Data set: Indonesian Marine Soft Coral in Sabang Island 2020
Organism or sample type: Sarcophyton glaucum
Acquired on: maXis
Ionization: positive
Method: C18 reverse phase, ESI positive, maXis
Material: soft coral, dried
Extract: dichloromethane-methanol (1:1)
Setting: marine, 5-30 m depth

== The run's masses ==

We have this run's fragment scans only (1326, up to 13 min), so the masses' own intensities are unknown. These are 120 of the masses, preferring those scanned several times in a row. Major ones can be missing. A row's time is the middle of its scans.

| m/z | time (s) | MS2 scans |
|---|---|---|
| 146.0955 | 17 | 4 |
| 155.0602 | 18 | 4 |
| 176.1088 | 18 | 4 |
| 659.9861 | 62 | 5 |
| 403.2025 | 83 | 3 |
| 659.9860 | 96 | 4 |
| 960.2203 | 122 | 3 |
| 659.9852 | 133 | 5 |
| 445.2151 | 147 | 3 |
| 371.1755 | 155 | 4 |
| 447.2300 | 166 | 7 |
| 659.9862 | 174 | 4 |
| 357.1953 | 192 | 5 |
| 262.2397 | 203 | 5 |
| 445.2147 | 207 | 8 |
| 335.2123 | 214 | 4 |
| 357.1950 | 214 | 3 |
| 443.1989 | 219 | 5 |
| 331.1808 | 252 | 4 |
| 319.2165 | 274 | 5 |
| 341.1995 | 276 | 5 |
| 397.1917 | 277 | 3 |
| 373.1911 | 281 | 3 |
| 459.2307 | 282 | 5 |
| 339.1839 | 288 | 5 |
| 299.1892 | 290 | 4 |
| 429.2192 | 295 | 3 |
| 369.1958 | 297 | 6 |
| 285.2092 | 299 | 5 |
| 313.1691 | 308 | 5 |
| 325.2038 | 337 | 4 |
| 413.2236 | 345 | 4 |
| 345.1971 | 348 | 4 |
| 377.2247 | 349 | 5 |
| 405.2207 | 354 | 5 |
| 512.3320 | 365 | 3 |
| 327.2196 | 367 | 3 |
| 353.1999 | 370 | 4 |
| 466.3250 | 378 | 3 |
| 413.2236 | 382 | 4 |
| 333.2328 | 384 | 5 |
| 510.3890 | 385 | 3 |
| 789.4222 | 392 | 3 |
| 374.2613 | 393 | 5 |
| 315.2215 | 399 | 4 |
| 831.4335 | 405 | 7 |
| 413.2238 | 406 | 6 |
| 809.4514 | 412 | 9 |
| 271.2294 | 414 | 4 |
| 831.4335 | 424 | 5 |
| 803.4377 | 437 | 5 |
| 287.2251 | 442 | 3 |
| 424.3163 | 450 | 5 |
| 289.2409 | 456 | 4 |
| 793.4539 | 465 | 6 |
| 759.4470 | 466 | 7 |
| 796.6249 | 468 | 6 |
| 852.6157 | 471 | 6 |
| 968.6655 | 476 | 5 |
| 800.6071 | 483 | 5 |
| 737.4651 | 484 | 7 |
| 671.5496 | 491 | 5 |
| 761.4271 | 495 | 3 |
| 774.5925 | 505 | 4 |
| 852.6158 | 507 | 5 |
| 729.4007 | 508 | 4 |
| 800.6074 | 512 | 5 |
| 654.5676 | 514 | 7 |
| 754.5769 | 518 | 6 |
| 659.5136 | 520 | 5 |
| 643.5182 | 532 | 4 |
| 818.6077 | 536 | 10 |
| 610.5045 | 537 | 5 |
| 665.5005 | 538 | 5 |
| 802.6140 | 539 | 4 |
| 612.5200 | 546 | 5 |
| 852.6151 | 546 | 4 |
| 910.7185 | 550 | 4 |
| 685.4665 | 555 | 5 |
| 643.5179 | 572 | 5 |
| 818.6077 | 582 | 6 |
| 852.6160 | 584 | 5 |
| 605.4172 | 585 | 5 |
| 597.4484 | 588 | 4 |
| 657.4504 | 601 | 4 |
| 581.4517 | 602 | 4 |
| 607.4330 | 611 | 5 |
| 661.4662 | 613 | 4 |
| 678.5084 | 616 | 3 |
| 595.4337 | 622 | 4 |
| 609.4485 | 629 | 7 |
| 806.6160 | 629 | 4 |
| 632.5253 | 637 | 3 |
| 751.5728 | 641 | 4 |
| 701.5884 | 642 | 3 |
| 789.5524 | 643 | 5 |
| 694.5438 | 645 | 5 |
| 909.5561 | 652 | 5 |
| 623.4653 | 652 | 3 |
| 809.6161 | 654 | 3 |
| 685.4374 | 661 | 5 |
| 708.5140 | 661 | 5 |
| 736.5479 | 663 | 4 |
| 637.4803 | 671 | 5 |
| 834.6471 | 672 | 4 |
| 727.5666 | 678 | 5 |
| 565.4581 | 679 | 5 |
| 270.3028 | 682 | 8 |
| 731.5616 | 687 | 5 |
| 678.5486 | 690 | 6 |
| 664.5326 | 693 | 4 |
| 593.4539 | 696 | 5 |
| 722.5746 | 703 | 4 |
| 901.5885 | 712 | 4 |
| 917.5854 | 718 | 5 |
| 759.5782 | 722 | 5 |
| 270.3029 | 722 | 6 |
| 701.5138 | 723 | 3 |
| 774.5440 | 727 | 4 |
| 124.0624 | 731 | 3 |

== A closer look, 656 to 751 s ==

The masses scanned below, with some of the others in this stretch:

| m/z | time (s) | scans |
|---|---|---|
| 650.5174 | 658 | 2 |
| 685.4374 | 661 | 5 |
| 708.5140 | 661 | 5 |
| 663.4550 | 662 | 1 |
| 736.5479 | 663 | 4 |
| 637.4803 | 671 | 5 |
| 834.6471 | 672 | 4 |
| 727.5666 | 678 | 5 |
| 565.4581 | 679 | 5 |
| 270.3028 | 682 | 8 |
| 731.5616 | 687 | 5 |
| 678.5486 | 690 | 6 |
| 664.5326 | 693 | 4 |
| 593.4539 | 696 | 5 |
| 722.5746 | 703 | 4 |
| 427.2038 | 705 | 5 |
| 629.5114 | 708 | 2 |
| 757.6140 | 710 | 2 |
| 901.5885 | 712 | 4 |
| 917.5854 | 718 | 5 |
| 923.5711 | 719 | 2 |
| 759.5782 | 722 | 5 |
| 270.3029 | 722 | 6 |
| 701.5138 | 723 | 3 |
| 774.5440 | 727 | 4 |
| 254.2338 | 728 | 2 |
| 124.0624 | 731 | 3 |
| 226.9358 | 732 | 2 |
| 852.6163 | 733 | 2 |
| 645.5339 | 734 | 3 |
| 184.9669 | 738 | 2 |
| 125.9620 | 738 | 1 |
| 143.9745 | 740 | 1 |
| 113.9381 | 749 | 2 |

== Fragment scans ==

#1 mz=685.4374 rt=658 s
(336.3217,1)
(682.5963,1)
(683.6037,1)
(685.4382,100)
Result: Ion formula C42H63NaO4P+; adduct and structure open. This ion alone may not settle the call.

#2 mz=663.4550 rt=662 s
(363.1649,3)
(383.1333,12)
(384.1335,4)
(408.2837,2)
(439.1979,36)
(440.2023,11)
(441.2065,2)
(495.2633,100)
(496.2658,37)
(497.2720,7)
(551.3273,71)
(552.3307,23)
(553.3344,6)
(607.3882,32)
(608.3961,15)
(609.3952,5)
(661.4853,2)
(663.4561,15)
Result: Tris(2,4-di-tert-butylphenyl)phosphate, C42H63O4P, [M+H]+, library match (level 2). SMILES CC(C)(C)c1ccc(OP(=O)(Oc2ccc(C(C)(C)C)cc2C(C)(C)C)Oc2ccc(C(C)(C)C)cc2C(C)(C)C)c(C(C)(C)C)c1. Compound class: Organic acids and derivatives / Organic phosphoric acids and derivatives.
Assigned peaks: 551.3273 = C34H48O4P+ | 663.4561 = C42H64O4P+ (precursor)

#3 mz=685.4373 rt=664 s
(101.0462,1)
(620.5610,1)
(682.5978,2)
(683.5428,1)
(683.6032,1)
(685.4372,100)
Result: Comes out with scan 2, and the two masses fit one molecule, C42H63O4P, as [M+H]+ there and [M+Na]+ here. So this ion is probably C42H63NaO4P+.

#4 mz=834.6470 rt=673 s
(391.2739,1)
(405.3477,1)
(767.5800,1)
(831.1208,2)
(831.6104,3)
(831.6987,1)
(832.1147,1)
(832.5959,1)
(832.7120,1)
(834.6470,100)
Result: Tentative composition C47H89NNaO9+. This ion alone may not settle the call.

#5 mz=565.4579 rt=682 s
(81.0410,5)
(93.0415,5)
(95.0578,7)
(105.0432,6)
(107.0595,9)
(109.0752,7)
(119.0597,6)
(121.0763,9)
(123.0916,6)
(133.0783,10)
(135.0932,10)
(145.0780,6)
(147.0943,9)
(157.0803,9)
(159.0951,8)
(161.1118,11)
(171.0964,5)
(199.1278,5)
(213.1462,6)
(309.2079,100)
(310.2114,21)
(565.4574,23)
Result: Small ions: 123.0916 C7H11N2+, 121.0763 C7H9N2+.

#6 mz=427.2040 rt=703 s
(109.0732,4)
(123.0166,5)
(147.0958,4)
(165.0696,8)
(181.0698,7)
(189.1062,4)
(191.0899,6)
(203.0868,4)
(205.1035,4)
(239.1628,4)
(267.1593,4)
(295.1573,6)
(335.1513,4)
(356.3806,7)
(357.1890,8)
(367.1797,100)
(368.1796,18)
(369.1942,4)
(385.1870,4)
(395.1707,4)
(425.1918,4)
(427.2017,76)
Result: Tentative composition C24H28FN2O4+.

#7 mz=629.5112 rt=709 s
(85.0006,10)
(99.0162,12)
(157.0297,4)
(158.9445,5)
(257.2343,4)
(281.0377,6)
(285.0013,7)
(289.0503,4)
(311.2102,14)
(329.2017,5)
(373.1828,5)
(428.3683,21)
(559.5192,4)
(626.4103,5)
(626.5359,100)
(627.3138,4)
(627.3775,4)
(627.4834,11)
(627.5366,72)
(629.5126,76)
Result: Reads as inorganic or metal-containing ion.

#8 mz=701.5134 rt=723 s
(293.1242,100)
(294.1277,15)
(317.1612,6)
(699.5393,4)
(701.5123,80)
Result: Ranked ion formulas (unconfirmed): C38H73N2O7S+ 0.11.

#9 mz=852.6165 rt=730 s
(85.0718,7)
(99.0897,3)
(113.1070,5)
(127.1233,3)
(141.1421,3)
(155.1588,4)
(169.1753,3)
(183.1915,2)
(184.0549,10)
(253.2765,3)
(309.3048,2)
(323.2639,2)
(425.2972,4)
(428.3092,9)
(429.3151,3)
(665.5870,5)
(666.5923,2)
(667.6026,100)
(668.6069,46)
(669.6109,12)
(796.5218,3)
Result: Tentative composition C48H87NO9P+.
Assigned peaks: 665.5870 = C45H77O3+ | 667.6026 = C45H79O3+

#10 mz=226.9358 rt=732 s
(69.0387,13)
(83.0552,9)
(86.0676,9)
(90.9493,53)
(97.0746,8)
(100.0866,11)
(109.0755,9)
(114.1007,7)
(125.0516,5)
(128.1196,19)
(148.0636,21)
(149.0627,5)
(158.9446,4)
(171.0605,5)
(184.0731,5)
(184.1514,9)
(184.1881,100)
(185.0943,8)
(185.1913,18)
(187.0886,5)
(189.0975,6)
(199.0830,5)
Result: Reads as inorganic or metal-containing ion. This scan alone may not settle the call.

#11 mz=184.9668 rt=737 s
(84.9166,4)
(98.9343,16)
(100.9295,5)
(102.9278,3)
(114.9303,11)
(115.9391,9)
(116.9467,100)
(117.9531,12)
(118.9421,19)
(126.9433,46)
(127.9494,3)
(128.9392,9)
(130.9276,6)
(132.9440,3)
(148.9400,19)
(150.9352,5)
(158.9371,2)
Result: Reads as inorganic or metal-containing ion.

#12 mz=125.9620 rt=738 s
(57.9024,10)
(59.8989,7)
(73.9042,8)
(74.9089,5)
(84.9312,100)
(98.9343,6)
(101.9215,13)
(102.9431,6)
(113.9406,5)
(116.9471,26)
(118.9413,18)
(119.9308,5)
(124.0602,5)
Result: Reads as inorganic or metal-containing ion.

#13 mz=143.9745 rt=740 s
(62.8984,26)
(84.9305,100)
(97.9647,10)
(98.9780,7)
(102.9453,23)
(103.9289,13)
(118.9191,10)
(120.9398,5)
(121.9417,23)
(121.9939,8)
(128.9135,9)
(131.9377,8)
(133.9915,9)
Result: Reads as inorganic or metal-containing ion.

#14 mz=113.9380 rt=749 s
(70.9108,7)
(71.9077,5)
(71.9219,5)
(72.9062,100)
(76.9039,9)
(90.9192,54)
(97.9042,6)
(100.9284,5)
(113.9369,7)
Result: Reads as inorganic or metal-containing ion.

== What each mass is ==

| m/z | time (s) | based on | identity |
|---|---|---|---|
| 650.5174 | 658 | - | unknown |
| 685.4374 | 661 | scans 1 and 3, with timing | probably [M+Na]+ of the molecule that gives 663.4550 (putatively Tris(2,4-di-tert-butylphenyl)phosphate), usually a lab contaminant |
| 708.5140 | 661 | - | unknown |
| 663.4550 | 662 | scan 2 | putatively Tris(2,4-di-tert-butylphenyl)phosphate, C42H63O4P [M+H]+, usually a lab contaminant |
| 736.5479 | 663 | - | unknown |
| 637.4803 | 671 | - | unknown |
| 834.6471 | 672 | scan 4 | tentatively C47H89NNaO9+ |
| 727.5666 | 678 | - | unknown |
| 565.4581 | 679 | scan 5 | unknown |
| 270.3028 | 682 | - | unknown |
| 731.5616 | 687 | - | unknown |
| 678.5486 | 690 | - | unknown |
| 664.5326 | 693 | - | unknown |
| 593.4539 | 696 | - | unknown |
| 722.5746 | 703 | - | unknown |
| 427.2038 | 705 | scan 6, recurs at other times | tentatively C24H28FN2O4+ (perhaps background, or a peak's tail) |
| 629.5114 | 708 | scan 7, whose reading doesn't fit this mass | unknown |
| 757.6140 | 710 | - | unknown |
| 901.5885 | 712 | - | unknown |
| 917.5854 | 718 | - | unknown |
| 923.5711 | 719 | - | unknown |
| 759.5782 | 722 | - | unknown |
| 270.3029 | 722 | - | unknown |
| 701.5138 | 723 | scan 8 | unknown |
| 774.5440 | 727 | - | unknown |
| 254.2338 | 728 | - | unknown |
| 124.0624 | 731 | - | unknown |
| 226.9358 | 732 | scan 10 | probably an inorganic or metal-containing ion |
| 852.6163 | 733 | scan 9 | tentatively C48H87NO9P+ |
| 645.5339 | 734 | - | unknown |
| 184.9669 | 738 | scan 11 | probably an inorganic or metal-containing ion |
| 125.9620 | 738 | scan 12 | probably an inorganic or metal-containing ion |
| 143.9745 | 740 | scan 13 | probably an inorganic or metal-containing ion |
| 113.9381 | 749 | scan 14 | probably an inorganic or metal-containing ion |

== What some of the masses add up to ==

- At 662 s, 2 masses probably come from one molecule, putatively Tris(2,4-di-tert-butylphenyl)phosphate (C42H63O4P), usually a lab contaminant: 663.4550 [M+H]+ and 685.4374 [M+Na]+.